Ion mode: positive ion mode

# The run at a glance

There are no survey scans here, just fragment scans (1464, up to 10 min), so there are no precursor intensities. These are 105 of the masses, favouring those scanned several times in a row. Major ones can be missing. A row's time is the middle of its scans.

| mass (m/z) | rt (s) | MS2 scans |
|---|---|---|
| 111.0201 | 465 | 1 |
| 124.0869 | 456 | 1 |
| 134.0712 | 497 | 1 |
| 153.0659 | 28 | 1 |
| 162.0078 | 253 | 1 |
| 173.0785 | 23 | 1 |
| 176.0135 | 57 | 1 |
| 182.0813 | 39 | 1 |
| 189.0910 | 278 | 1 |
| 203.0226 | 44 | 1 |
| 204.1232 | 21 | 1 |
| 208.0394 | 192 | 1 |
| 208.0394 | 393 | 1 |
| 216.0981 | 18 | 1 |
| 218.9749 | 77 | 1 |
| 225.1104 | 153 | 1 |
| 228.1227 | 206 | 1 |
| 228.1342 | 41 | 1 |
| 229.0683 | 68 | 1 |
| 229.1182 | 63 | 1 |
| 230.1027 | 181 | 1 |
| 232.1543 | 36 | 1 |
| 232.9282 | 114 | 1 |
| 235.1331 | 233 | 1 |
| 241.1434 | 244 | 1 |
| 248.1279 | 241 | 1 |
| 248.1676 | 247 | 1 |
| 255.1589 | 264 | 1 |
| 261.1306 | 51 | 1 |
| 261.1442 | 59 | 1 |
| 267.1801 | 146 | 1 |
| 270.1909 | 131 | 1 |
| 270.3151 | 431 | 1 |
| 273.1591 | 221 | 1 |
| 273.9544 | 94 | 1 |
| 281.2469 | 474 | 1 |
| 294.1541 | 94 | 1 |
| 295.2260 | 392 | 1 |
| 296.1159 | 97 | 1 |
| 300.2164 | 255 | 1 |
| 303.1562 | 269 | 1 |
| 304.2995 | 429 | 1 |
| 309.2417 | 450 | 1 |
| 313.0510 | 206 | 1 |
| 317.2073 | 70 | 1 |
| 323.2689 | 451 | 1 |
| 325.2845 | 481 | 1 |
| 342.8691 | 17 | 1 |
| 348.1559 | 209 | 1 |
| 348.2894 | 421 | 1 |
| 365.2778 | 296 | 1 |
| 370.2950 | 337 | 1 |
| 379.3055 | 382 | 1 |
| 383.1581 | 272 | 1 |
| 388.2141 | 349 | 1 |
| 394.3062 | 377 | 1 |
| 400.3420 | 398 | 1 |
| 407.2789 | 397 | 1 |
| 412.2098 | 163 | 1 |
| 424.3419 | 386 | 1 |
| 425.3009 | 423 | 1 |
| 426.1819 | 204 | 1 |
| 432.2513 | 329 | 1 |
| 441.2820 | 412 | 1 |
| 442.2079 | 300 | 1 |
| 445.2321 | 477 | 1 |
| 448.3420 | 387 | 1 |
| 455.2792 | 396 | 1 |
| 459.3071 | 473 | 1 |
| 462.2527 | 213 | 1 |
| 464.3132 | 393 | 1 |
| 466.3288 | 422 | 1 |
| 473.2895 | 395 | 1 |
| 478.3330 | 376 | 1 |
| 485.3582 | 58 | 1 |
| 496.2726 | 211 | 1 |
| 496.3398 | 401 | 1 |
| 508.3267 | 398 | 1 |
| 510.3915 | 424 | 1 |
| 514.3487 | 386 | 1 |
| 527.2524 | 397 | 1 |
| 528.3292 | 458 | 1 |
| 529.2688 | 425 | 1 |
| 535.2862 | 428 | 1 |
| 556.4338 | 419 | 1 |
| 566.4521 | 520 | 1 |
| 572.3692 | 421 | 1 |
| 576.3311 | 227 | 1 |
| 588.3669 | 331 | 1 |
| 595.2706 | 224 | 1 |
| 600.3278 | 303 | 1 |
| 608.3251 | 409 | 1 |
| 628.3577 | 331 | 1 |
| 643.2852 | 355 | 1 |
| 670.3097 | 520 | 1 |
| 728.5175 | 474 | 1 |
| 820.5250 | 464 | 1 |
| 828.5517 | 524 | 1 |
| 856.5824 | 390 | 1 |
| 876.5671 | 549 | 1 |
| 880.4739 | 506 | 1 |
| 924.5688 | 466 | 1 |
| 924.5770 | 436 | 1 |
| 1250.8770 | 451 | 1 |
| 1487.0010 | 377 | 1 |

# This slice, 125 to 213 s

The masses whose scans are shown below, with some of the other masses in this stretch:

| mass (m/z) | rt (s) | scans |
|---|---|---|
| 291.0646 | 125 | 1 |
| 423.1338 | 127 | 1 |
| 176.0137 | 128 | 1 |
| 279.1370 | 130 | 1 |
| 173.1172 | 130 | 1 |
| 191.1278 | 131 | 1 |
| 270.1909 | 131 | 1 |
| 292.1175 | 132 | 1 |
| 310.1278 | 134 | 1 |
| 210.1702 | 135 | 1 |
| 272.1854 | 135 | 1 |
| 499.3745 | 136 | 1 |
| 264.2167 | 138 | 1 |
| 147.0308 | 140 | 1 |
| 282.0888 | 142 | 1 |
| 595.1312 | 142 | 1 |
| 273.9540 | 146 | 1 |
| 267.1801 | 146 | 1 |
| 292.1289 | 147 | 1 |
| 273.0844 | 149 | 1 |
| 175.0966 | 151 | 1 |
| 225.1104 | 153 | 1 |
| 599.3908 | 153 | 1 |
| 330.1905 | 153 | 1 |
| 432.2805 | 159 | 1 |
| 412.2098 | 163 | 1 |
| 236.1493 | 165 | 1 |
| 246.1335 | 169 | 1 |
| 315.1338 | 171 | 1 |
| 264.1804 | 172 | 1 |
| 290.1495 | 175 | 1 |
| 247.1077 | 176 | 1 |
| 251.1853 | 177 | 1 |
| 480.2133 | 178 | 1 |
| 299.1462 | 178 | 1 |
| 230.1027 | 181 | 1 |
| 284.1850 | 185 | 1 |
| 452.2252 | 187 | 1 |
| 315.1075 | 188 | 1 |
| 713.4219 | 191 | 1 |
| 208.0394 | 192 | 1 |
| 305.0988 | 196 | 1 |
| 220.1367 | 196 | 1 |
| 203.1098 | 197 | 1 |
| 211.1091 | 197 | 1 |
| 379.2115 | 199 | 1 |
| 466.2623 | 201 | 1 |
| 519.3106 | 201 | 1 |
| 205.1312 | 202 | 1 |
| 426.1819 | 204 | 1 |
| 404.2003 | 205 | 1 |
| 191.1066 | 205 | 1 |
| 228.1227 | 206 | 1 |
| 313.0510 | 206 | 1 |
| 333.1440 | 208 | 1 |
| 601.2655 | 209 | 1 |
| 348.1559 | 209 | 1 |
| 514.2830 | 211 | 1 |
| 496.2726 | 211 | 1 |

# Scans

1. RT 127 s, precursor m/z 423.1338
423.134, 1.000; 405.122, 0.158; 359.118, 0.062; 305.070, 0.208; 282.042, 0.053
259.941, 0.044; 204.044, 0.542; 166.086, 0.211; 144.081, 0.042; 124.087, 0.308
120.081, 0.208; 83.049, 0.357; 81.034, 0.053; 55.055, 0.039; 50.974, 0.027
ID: Precursor loses H2O to 405.122, CH2O2 + H2O to 359.118. Low-mass fragments fit 144.081 C10H10N+, 124.087 C6H10N3+, 120.081 C8H10N+, 83.049 C5H7O+, 81.034 C5H5O+, 55.055 C4H7+. Possible markers: 120.081 (phenylalanine immonium). Ranked ion formulas (unconfirmed): C18H23N4O6S+, score 0.22.

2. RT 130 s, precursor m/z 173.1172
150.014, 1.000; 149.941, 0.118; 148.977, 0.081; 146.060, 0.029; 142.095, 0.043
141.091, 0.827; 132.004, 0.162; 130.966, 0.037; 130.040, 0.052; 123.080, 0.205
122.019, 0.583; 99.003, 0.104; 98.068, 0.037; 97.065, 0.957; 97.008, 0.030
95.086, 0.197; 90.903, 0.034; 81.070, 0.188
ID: Likely formula C9H16O3 ([M+H]+, ion C9H17O3+). (p = 0.85).
Annotated peaks: 141.091 C8H13O2+ (loss of CH4O) | 123.080 C8H11O+ | 97.065 C6H9O+ (loss of C3H8O2) | 95.086 C7H11+ (loss of C2H6O3) | 81.070 C6H9+ (loss of C3H8O3)

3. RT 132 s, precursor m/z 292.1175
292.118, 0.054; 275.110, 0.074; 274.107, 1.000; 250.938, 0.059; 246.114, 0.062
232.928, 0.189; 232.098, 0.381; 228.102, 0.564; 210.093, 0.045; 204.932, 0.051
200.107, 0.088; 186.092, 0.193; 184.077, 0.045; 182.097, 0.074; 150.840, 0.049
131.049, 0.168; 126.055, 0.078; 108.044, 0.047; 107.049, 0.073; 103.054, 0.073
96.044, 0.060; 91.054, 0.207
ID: Likely formula C15H17NO5 ([M+H]+, ion C15H18NO5+). (p = 0.92).
Annotated peaks: 292.118 C15H18NO5+ (precursor) | 274.107 C15H16NO4+ (loss of H2O) | 232.098 C13H14NO3+ (loss of C2H4O2) | 228.102 C14H14NO2+ (loss of CH2O2 + H2O) | 200.107 C13H14NO+ (loss of C2H4O4) | 186.092 C12H12NO+ | 182.097 C13H12N+ | 131.049 C9H7O+ | 126.055 C6H8NO2+ | 108.044 C6H6NO+ | 107.049 C7H7O+ | 103.054 C8H7+ | 96.044 C5H6NO+ | 91.054 C7H7+

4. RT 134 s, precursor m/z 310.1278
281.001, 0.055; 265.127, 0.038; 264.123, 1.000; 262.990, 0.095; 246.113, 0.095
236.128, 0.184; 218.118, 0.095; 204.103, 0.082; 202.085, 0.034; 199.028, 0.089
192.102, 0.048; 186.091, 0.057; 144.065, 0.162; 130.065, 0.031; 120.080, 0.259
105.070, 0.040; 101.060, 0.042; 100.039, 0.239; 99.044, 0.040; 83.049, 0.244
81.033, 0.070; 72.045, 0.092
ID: Likely formula C15H19NO6 ([M+H]+, ion C15H20NO6+). (p = 0.96).
Annotated peaks: 264.123 C14H18NO4+ (loss of CH2O2) | 246.113 C14H16NO3+ (loss of CH2O2 + H2O) | 236.128 C13H18NO3+ (loss of C2H2O3) | 218.118 C13H16NO2+ (loss of C2H4O4) | 204.103 C12H14NO2+ | 192.102 C11H14NO2+ | 186.091 C12H12NO+ | 144.065 C6H10NO3+ | 120.080 C8H10N+ | 105.070 C8H9+ | 101.060 C5H9O2+ | 100.039 C4H6NO2+ | 83.049 C5H7O+ | 81.033 C5H5O+ | 72.045 C3H6NO+

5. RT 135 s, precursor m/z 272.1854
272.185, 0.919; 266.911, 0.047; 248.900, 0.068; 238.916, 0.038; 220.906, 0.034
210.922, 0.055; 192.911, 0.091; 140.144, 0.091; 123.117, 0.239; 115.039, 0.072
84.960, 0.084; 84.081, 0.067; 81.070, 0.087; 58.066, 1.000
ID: Likely formula C14H25NO4 ([M+H]+, ion C14H26NO4+). (p = 0.99).
Annotated peaks: 272.185 C14H26NO4+ (precursor) | 140.144 C9H18N+ | 123.117 C9H15+ | 115.039 C5H7O3+ | 84.081 C5H10N+ | 81.070 C6H9+ | 58.066 C3H8N+

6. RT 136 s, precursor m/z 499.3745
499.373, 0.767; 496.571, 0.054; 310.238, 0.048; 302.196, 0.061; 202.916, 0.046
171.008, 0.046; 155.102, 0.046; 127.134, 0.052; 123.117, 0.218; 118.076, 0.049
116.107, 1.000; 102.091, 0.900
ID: Likely formula C27H50N2O6 ([M+H]+, ion C27H51N2O6+). (p = 0.93).
Annotated peaks: 499.373 C27H51N2O6+ (precursor) | 310.238 C18H32NO3+ | 302.196 C15H28NO5+ | 123.117 C9H15+ | 116.107 C6H14NO+ | 102.091 C5H12NO+

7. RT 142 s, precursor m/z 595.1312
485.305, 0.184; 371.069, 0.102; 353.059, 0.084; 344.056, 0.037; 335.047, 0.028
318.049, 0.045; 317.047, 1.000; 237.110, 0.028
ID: Ranked ion formulas (unconfirmed): C30H24N2NaO10+, score 0.13.

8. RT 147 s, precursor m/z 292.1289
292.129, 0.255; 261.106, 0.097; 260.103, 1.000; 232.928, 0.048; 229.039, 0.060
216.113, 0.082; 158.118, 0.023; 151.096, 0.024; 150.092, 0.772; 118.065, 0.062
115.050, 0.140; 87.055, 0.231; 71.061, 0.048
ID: Ion formula C14H18N3O4+; adduct and structure open. Another ion of the same compound would help confirm this. (p = 0.96).
Annotated peaks: 292.129 C14H18N3O4+ (precursor) | 260.103 C13H14N3O3+ (loss of CH4O) | 216.113 C12H14N3O+ (loss of C2H4O3) | 150.092 C9H12NO+ | 118.065 C8H8N+ | 115.050 C4H7N2O2+ | 87.055 C3H7N2O+ | 71.061 C3H7N2+

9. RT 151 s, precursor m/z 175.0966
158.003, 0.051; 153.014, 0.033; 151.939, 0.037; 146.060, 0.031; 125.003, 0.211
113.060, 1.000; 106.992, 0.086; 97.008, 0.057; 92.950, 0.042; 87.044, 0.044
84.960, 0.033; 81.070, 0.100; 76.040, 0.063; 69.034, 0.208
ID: Likely formula C8H14O4 ([M+H]+, ion C8H15O4+). (p = 0.98).
Candidates for C8H14O4 [M+H]+, with the chance of each: 2-(2-hydroxyethoxy)ethyl 2-methylprop-2-enoate, C=C(C)C(=O)OCCOCCO 28% | 2-(2-hydroxyethoxy)ethyl (E)-but-2-enoate, CC=CC(=O)OCCOCCO 5% | other 67%
Annotated peaks: 113.060 C6H9O2+ (loss of C2H6O2) | 87.044 C4H7O2+ (loss of C4H8O2) | 81.070 C6H9+ (loss of C2H6O4) | 69.034 C4H5O+

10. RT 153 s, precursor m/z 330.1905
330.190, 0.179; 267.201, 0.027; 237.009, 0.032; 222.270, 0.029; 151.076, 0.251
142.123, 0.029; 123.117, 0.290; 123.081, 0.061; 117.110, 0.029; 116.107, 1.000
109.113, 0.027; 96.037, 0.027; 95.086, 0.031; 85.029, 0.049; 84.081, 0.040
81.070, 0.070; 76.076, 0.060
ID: Likely formula C16H27NO6 ([M+H]+, ion C16H28NO6+). This scan alone may not settle the call. (p = 0.79).
Annotated peaks: 330.190 C16H28NO6+ (precursor) | 151.076 C9H11O2+ | 123.117 C9H15+ | 123.081 C8H11O+ | 116.107 C6H14NO+ | 85.029 C4H5O2+ | 84.081 C5H10N+ | 81.070 C6H9+ | 76.076 C3H10NO+

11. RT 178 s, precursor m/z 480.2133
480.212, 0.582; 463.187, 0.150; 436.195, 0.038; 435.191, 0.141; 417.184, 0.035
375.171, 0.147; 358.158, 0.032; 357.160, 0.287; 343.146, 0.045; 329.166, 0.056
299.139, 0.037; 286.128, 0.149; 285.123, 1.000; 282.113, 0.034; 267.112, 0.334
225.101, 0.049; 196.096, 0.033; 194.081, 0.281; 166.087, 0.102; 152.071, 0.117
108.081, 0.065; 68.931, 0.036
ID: Likely formula C26H29N3O6 ([M+H]+, ion C26H30N3O6+). (p = 0.94). Likely class: Tetrapyrroles and derivatives.
Candidates for C26H29N3O6 [M+H]+, with the chance of each: C=CC1=C(C)C(=Cc2[nH]c(Cc3[nH]c(C=O)c(C)c3CCC(=O)O)c(CCC(=O)O)c2C)NC1=O 11% | C=CC1=C(C)C(=O)NC1=Cc1[nH]c(Cc2[nH]c(C=O)c(C)c2CCC(=O)O)c(CCC(=O)O)c1C 9% | other 80%
Annotated peaks: 480.212 C26H30N3O6+ (precursor) | 463.187 C26H27N2O6+ (loss of NH3) | 435.191 C25H27N2O5+ (loss of CH3NO) | 375.171 C23H23N2O3+ | 357.160 C23H21N2O2+ | 329.166 C22H21N2O+ | 285.123 C16H17N2O3+ | 267.112 C16H15N2O2+ | 225.101 C14H13N2O+ | 194.081 C10H12NO3+ | 166.087 C9H12NO2+ | 152.071 C8H10NO2+ | 108.081 C7H10N+

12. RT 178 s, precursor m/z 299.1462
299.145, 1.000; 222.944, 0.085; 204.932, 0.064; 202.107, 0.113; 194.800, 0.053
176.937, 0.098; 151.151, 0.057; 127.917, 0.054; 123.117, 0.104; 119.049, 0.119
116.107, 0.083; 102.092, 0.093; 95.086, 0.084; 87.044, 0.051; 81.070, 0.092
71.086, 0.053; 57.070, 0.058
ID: Ion formula probably C13H24NaO6+. Another ion of the same compound would help confirm this.

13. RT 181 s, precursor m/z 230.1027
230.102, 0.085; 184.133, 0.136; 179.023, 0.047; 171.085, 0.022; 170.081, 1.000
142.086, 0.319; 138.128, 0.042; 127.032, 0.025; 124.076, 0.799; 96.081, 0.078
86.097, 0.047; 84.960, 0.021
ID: Ion formula probably C10H16NO5+. (p = 0.59).
Annotated peaks: 230.102 C10H16NO5+ (precursor) | 170.081 C8H12NO3+ (loss of C2H4O2) | 142.086 C7H12NO2+ (loss of C3H4O3) | 124.076 C7H10NO+ | 96.081 C6H10N+ | 86.097 C5H12N+

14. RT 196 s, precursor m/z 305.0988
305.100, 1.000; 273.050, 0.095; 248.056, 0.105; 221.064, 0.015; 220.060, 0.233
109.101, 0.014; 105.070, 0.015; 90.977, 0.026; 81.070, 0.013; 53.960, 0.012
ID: Ion formula probably C14H18NaO6+. Another ion of the same compound would help confirm this.

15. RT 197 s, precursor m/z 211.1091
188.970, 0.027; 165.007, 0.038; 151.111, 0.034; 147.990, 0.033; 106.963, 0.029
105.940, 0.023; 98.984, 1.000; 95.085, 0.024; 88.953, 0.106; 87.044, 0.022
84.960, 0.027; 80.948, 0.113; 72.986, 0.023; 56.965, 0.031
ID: Likely formula C8H19O4P ([M+H]+, ion C8H20O4P+). (p = 0.97).
Candidates for C8H19O4P [M+H]+, with the chance of each: Di-n-butyl phosphate, CCCCOP(=O)(O)OCCCC 20% | other 80%
Annotated peaks: 98.984 H4O4P+

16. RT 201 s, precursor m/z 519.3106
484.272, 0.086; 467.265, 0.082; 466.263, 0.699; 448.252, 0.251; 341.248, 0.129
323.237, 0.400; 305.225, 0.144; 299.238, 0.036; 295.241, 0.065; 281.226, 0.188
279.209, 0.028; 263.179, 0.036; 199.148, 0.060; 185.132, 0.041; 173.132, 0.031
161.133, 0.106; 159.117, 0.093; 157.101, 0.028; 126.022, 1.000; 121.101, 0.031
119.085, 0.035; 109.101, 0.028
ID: Likely formula C25H43NO7S ([M+NH4]+, ion C25H47N2O7S+). (p = 0.74). Likely class: Steroids and steroid derivatives.
Candidates for C25H43NO7S [M+NH4]+, with the chance of each: CC(CC(=O)NCCS(=O)(=O)O)C1CCC2C3C(O)C(O)C4CC(O)CCC4(C)C3CCC12C (in silico) 10% | CC(CC(=O)NCCS(=O)(=O)O)C1CCC2C3C(O)CC4CC(O)CCC4(C)C3CC(O)C12C 8% | other 82%
Annotated peaks: 484.272 C25H42NO6S+ (loss of H2O + NH3) | 466.263 C25H40NO5S+ (loss of 2 H2O + NH3) | 448.252 C25H38NO4S+ | 341.248 C23H33O2+ | 305.225 C15H33N2O2S+ | 295.241 C22H31+ | 281.226 C21H29+ | 199.148 C15H19+ | 185.132 C14H17+ | 161.133 C12H17+ | 159.117 C12H15+ | 126.022 C2H8NO3S+

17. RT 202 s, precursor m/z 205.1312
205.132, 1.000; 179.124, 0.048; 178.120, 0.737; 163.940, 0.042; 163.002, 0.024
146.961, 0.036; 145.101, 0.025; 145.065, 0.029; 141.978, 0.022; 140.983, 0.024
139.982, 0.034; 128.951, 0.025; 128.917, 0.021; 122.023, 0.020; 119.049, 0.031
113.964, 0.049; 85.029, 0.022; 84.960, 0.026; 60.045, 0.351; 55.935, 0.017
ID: Ion formula C10H18N2NaO+; adduct and structure open. (p = 0.94).
Annotated peaks: 205.132 C10H18N2NaO+ (precursor) | 178.120 C9H17NNaO+ (loss of HCN) | 60.045 C2H6NO+

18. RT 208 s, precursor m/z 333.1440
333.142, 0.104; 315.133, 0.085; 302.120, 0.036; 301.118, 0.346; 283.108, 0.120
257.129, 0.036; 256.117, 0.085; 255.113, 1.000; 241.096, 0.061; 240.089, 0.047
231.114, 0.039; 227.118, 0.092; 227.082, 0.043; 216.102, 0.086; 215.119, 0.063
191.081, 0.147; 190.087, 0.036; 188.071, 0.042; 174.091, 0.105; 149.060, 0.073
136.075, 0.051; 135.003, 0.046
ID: Likely formula C17H20N2O5 ([M+H]+, ion C17H21N2O5+). (p = 0.97).
Annotated peaks: 333.142 C17H21N2O5+ (precursor) | 315.133 C17H19N2O4+ (loss of H2O) | 301.118 C16H17N2O4+ (loss of CH4O) | 283.108 C16H15N2O3+ | 255.113 C15H15N2O2+ (loss of C2H6O3) | 241.096 C14H13N2O2+ (loss of C3H8O3) | 227.118 C14H15N2O+ | 227.082 C13H11N2O2+ | 216.102 C13H14NO2+ | 191.081 C10H11N2O2+ | 188.071 C11H10NO2+ | 174.091 C11H12NO+ | 149.060 C9H9O2+ | 136.075 C8H10NO+ | 135.003 C2H3N2O5+

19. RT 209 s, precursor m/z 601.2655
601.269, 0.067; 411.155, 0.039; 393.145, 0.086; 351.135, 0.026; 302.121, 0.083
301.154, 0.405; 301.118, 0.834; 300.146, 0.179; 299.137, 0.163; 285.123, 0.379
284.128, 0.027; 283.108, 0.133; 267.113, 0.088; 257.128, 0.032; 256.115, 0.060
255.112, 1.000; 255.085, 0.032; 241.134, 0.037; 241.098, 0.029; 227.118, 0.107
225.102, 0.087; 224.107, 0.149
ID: Likely formula C33H36N4O7 ([M+H]+, ion C33H37N4O7+). (p = 0.98). Likely class: Tetrapyrroles and derivatives.
Annotated peaks: 601.269 C33H37N4O7+ (precursor) | 393.145 C22H21N2O5+ | 301.154 C17H21N2O3+ | 301.118 C16H17N2O4+ | 300.146 C17H20N2O3+• | 299.137 C14H21NO6+• | 285.123 C16H17N2O3+ | 283.108 C16H15N2O3+ | 267.113 C16H15N2O2+ | 255.112 C15H15N2O2+ | 227.118 C14H15N2O+ | 225.102 C14H13N2O+ | 224.107 C15H14NO+

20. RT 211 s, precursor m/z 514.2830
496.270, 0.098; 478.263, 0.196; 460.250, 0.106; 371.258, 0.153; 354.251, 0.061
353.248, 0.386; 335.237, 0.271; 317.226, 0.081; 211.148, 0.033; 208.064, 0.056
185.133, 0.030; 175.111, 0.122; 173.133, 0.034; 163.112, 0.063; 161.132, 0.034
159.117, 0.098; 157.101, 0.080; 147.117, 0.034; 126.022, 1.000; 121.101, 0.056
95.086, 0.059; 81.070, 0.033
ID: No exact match. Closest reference: taurohyocholic acid, CC(CCC(=O)NCCS(=O)(=O)O)C1CCC2C3C(O)C(O)C4CC(O)CCC4(C)C3CCC12C ([M+H-H2O]+ 498.2884), shifted by +15.9949 (+O). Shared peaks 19, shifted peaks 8. That gives C26H44NO7S+. Likely change: an extra oxygen (hydroxylated or oxidized form). The scaffold is a hypothesis.
Annotated peaks: 478.263 C26H40NO5S+ (loss of 2 H2O) | 371.258 C24H35O3+ | 353.248 C24H33O2+ | 335.237 C24H31O+ | 211.148 C16H19+ | 208.064 C7H14NO4S+ | 185.133 C14H17+ | 175.111 C12H15O+ | 173.133 C13H17+ | 163.112 C11H15O+ | 161.132 C12H17+ | 159.117 C12H15+ | 147.117 C11H15+ | 126.022 C2H8NO3S+ | 121.101 C9H13+ | 95.086 C7H11+ | 81.070 C6H9+

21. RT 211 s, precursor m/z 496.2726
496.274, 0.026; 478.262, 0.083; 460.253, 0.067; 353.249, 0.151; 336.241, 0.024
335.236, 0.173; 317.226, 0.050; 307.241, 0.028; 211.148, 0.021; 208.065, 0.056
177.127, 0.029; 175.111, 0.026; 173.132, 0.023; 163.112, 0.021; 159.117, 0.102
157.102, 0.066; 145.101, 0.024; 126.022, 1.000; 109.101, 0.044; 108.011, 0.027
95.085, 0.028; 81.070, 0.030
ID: Likely formula C26H41NO6S ([M+H]+, ion C26H42NO6S+). (p = 0.84). Likely class: Steroids and steroid derivatives.
Annotated peaks: 496.274 C26H42NO6S+ (precursor) | 478.262 C26H40NO5S+ (loss of H2O) | 460.253 C26H38NO4S+ (loss of 2 H2O) | 353.249 C24H33O2+ | 335.236 C24H31O+ | 317.226 C24H29+ | 208.065 C7H14NO4S+ | 159.117 C12H15+ | 157.102 C12H13+ | 126.022 C2H8NO3S+ | 109.101 C8H13+

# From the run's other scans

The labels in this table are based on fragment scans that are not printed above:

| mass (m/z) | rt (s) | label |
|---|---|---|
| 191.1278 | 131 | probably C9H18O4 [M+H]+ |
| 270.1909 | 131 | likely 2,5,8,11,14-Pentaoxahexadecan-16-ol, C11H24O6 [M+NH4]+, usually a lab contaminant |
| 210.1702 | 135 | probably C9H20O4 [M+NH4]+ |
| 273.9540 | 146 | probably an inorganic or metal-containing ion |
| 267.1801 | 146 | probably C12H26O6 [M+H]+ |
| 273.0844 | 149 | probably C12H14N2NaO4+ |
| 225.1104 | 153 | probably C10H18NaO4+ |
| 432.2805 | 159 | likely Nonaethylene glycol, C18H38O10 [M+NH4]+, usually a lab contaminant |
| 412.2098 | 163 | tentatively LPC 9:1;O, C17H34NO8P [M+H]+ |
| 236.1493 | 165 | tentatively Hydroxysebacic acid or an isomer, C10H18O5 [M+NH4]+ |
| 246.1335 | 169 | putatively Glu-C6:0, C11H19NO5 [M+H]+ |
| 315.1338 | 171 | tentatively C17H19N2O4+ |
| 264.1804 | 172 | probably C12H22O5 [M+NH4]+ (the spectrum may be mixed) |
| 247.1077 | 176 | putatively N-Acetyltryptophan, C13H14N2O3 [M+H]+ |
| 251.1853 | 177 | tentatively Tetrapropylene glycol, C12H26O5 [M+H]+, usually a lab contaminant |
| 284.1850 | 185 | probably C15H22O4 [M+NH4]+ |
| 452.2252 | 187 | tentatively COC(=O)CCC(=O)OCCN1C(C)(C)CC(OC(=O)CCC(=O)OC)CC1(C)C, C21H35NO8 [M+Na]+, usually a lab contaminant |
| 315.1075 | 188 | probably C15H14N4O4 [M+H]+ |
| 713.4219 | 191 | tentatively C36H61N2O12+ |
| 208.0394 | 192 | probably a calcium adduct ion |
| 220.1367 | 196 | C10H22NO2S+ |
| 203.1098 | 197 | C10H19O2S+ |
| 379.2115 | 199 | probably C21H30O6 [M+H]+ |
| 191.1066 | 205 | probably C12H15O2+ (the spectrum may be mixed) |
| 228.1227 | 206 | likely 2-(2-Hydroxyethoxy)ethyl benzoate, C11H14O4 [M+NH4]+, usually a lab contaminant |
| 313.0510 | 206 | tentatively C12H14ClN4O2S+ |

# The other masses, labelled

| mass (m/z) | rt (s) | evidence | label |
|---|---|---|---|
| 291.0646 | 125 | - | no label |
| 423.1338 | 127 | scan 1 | no label |
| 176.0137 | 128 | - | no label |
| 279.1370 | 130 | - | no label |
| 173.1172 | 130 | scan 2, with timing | probably [M+H-H2O]+ of the molecule that gives 191.1278 (C9H18O4) |
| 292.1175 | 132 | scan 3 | probably C15H17NO5 [M+H]+ |
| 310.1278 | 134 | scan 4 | probably C15H19NO6 [M+H]+ |
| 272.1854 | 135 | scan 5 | probably C14H25NO4 [M+H]+ |
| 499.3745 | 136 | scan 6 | probably C27H50N2O6 [M+H]+ |
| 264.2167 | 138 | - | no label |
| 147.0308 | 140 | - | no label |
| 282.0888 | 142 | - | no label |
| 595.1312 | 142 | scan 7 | no label |
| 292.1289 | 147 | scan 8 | probably C14H18N3O4+ |
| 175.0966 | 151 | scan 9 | probably C8H14O4 [M+H]+ |
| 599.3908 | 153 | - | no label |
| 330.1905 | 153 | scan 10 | probably C16H27NO6 [M+H]+ |
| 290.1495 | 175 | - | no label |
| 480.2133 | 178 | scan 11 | probably C26H29N3O6 [M+H]+ |
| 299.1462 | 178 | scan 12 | tentatively C13H24NaO6+ |
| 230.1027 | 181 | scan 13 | tentatively C10H16NO5+ |
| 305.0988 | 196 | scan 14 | tentatively C14H18NaO6+ |
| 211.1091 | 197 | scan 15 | probably C8H19O4P [M+H]+ |
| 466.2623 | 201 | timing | probably [M+H-2H2O]+ of the molecule that gives 519.3106 (C25H43NO7S) |
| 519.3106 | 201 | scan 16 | probably C25H43NO7S [M+NH4]+ |
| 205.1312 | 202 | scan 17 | C10H18N2NaO+ |
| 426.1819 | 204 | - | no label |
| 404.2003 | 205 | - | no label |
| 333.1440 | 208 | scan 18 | probably C17H20N2O5 [M+H]+ |
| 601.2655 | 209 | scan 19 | probably C33H36N4O7 [M+H]+ |
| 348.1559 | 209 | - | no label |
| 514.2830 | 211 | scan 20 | C26H44NO7S+ |
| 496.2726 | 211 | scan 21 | probably C26H41NO6S [M+H]+ |

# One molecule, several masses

- At 131 s, 2 masses probably come from one molecule, C9H18O4: 191.1278 [M+H]+ and 173.1172 [M+H-H2O]+.
- At 201 s, 2 masses probably come from one molecule, C25H43NO7S: 519.3106 [M+NH4]+ and 466.2623 [M+H-2H2O]+.